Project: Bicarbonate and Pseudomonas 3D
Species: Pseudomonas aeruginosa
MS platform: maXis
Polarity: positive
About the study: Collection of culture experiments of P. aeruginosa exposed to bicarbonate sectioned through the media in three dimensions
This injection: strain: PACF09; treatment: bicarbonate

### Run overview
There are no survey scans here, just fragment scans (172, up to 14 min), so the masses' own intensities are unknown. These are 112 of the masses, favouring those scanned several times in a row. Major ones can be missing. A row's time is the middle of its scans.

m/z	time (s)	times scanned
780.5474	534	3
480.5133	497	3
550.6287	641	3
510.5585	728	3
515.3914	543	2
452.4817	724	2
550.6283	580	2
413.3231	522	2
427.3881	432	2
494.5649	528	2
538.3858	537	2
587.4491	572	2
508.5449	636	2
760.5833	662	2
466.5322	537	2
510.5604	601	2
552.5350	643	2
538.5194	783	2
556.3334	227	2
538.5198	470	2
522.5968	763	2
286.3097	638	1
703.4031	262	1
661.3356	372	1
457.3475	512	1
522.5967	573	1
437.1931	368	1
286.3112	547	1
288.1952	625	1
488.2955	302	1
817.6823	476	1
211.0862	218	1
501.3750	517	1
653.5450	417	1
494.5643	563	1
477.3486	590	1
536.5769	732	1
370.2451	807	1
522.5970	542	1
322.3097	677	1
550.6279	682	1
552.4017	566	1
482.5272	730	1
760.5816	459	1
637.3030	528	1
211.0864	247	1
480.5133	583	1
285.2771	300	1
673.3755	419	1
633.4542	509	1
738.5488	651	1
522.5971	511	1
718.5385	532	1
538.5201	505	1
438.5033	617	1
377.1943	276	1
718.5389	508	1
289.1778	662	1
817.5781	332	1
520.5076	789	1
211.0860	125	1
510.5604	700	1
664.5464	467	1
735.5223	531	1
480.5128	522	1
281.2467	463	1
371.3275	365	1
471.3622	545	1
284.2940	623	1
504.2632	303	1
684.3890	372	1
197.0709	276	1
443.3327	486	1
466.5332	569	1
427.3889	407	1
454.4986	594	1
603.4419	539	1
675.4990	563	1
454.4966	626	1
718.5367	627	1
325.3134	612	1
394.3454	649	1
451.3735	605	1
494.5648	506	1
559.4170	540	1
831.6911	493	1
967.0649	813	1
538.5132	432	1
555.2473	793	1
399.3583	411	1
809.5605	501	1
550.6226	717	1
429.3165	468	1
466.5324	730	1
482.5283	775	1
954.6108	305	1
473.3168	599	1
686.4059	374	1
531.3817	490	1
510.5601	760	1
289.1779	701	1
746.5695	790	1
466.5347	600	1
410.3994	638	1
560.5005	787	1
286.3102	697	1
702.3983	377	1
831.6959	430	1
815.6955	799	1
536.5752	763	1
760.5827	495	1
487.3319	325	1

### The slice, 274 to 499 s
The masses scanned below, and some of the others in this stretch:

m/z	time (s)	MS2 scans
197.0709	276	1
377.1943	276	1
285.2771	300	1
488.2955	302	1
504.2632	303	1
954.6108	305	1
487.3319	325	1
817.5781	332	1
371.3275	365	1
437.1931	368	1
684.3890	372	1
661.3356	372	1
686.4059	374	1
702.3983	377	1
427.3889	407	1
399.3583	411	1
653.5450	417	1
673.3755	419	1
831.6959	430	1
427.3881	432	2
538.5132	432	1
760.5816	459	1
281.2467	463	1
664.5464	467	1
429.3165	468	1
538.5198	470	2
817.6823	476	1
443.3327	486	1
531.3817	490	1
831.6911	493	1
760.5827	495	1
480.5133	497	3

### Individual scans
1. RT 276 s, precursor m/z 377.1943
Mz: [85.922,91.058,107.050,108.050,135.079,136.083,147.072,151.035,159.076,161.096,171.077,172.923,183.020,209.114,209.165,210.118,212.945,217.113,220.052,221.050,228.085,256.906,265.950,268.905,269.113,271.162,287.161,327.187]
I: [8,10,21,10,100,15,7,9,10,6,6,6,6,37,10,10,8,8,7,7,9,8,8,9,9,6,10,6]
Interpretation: Likely Bisphenol A bis(2,3-dihydroxypropyl) ether, CC(C)(c1ccc(OCC(O)CO)cc1)c1ccc(OCC(O)CO)cc1 (C21H28O6, [M+H]+). (p = 0.83).
Chance of each structure for C21H28O6 [M+H]+:
  Bisphenol A bis(2,3-dihydroxypropyl) ether, CC(C)(c1ccc(OCC(O)CO)cc1)c1ccc(OCC(O)CO)cc1: 83%
  none of these: 17%

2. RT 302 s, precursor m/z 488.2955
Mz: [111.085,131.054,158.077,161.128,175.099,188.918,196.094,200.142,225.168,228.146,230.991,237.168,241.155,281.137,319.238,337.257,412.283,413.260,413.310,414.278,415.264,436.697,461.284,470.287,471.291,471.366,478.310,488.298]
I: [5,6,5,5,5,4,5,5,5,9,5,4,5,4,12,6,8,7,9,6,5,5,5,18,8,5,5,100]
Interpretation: Precursor loses HCN to 461.284. [M+Na]+ of C26H43NO6; probably glycocholic acid, CC(CCC(=O)NCC(=O)O)C1CCC2C3C(O)CC4CC(O)CCC4(C)C3CC(O)C12C or a near isomer. (p = 0.83). Likely class: Steroids and steroid derivatives. A better scan would help confirm this.
Chance of each structure for C26H43NO6 [M+Na]+:
  glycocholic acid, CC(CCC(=O)NCC(=O)O)C1CCC2C3C(O)CC4CC(O)CCC4(C)C3CC(O)C12C: 23%
  CC(CCC(=O)NCC(=O)O)C1CCC2C3(O)CCC4CC(O)CCC4(C)C3CC(O)C12C: 7%
  glycohyocholic acid, CC(CCC(=O)NCC(=O)O)C1CCC2C3C(O)C(O)C4CC(O)CCC4(C)C3CCC12C: 3%
  CC(CCC(=O)NCC(=O)O)C1CCC2C3CC(O)C4CC(O)CCC4(C)C3CC(O)C12C: 3%
  none of these: 64%

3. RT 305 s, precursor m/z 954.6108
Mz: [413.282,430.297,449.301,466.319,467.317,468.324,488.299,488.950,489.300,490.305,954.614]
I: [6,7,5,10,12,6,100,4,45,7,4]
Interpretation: Composition C52H86N2NaO12+; not identified further. The selected precursor is its M+1 isotope peak. (p = 0.98)

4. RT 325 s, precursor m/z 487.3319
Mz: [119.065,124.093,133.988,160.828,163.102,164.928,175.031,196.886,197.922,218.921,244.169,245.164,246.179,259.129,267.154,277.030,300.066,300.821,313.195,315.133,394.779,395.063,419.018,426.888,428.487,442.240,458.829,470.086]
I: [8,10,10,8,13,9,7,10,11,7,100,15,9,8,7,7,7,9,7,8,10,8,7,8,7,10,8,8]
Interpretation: Best ion formula, uncertain: C32H43N2O2+. (p = 0.57)

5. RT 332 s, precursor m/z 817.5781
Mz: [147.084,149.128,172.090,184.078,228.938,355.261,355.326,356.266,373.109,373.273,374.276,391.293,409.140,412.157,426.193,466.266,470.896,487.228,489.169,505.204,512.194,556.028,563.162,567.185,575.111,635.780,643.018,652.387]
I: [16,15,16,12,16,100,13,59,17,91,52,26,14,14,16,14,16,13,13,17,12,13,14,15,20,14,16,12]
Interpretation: Best ion formula, uncertain: C48H81O10+. Much of the strong signal is not assigned to this ion.

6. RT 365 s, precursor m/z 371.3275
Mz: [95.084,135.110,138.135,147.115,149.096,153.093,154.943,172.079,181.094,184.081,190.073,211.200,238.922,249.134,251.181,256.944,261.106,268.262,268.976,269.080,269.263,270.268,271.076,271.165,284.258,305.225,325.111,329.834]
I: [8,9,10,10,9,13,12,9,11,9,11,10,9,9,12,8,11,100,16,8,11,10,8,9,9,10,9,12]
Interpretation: Best ion formula, uncertain: C21H43N2O3+.

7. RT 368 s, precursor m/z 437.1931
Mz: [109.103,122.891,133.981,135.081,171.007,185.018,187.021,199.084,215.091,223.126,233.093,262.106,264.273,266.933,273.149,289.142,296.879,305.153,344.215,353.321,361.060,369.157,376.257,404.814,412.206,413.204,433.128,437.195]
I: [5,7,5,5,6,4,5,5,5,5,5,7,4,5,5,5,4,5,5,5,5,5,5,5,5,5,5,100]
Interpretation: Precursor loses C5H8O4 to 305.153. Best ion formula, uncertain: C24H30NaO6+. A better scan would help confirm this.

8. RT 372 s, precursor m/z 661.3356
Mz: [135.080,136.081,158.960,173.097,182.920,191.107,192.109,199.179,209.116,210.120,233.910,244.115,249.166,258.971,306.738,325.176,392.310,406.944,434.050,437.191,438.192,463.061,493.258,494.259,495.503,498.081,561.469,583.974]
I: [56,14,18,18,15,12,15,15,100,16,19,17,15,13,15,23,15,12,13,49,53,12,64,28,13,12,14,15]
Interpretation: Best ion formula, uncertain: C39H49O9+. A better scan would help confirm this.

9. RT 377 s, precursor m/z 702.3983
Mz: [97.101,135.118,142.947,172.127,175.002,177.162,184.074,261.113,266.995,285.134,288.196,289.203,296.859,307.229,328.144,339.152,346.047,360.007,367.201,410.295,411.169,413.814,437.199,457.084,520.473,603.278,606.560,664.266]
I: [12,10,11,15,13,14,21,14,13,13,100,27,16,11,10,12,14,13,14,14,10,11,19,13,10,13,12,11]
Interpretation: By mass alone: 135.118 C10H15+, 97.101 C7H13+. No confident formula. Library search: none.

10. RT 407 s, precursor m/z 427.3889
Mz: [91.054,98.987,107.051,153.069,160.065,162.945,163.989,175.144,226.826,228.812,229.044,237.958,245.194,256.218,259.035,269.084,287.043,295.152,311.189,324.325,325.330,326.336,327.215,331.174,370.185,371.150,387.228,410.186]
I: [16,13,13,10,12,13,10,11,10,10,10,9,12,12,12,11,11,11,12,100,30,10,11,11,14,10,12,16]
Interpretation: Best ion formula, uncertain: C25H51N2O3+. Much of the strong signal is not assigned to this ion.

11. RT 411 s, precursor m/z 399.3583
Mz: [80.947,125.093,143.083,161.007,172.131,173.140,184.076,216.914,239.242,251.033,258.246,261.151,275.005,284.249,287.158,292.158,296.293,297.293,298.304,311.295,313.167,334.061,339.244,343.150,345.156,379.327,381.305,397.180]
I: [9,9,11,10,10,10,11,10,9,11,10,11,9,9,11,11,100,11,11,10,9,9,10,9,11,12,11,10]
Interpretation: C23H47N2O3+; most likely C23H46N2O3 as [M+H]+. No structure assigned. Much of the strong signal is not assigned to this ion.

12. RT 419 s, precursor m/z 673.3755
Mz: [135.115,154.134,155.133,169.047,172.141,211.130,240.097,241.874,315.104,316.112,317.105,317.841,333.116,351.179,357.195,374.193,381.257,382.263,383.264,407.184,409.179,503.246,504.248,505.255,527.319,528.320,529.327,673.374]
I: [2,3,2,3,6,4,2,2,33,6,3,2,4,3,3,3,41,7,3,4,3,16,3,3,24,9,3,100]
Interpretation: Precursor loses C6H10O4 to 527.319. Composition C32H58NaO13+; not identified further. (p = 1.00) Likely class: Fatty Acyls.

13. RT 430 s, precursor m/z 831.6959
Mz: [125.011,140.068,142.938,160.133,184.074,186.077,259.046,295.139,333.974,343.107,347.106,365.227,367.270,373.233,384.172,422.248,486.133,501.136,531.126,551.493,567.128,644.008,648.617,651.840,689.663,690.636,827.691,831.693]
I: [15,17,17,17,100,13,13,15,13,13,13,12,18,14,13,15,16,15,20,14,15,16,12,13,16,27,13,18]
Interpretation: Best ion formula, uncertain: C47H96N2O7P+.

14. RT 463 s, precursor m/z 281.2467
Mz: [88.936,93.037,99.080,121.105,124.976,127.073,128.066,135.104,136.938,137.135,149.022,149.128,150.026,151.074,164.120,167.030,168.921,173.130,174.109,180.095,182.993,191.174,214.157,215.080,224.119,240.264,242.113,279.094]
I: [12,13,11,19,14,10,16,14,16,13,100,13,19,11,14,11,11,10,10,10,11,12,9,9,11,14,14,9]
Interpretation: Best ion formula, uncertain: C18H33O2+. A better scan would help confirm this. Much of the strong signal is not assigned to this ion.

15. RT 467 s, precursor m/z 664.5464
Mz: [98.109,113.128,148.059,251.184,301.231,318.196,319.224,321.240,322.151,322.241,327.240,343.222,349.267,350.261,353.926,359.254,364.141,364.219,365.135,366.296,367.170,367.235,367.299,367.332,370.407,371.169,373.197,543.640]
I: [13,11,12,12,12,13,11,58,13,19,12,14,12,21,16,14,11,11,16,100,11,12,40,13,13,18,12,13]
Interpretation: Best ion formula, uncertain: C40H74NO6+. A better scan would help confirm this.

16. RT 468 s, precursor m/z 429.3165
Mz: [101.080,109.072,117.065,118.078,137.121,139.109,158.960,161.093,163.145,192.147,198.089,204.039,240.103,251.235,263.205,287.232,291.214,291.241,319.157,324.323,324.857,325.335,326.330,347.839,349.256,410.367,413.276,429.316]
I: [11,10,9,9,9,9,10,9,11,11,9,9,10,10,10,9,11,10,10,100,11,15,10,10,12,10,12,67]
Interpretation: By mass alone: 117.065 C4H9N2O2+. No confident formula. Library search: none.

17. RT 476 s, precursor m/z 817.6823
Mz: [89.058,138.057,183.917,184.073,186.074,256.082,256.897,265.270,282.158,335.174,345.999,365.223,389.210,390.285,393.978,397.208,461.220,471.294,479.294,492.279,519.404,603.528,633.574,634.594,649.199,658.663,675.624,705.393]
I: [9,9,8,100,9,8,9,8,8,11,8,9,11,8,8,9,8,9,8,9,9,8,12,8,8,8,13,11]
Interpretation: Best ion formula, uncertain: C46H94N2O7P+. A better scan would help confirm this. (p = 0.72)

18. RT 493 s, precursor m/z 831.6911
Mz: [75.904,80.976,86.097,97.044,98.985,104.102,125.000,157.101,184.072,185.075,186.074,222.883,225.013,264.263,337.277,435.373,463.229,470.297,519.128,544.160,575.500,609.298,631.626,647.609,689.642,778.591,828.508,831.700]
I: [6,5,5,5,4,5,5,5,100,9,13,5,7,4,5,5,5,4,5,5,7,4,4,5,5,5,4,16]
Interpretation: Best ion formula, uncertain: C47H96N2O7P+. (p = 0.57)

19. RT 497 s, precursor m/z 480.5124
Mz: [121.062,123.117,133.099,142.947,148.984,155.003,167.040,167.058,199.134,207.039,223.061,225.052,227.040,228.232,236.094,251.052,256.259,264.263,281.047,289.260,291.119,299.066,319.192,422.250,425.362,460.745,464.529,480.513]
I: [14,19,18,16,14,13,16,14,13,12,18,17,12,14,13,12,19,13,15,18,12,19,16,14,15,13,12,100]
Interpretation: Best ion formula, uncertain: C32H66NO+. A better scan would help confirm this. Much of the strong signal is not assigned to this ion.

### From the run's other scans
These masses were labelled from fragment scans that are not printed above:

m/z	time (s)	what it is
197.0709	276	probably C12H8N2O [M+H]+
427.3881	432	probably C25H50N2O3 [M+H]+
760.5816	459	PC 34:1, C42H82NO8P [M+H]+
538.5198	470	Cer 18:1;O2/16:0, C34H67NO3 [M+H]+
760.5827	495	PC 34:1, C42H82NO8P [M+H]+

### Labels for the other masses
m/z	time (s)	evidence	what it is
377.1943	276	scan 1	likely Bisphenol A bis(2,3-dihydroxypropyl) ether, C21H28O6 [M+H]+, usually a lab contaminant
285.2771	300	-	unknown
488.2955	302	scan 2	likely glycocholic acid or an isomer, C26H43NO6 [M+Na]+
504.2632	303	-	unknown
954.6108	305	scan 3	perhaps an isotope peak of C52H86N2NaO12+
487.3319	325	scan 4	tentatively C32H43N2O2+
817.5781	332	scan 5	tentatively C48H81O10+ (the spectrum may be mixed)
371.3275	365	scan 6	tentatively C21H43N2O3+
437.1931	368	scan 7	tentatively C24H30NaO6+
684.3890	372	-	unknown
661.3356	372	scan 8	tentatively C39H49O9+
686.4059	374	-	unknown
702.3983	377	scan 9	unknown
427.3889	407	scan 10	tentatively C25H51N2O3+ (the spectrum may be mixed)
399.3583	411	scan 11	probably C23H46N2O3 [M+H]+ (the spectrum may be mixed)
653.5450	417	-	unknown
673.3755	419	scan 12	C32H58NaO13+
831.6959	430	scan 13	tentatively C47H96N2O7P+
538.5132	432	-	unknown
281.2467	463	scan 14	tentatively C18H33O2+ (the spectrum may be mixed)
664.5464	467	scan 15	tentatively C40H74NO6+
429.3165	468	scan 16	unknown
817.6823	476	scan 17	tentatively C46H94N2O7P+
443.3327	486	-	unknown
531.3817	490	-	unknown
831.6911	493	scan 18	tentatively C47H96N2O7P+
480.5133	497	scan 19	tentatively C32H66NO+ (the spectrum may be mixed)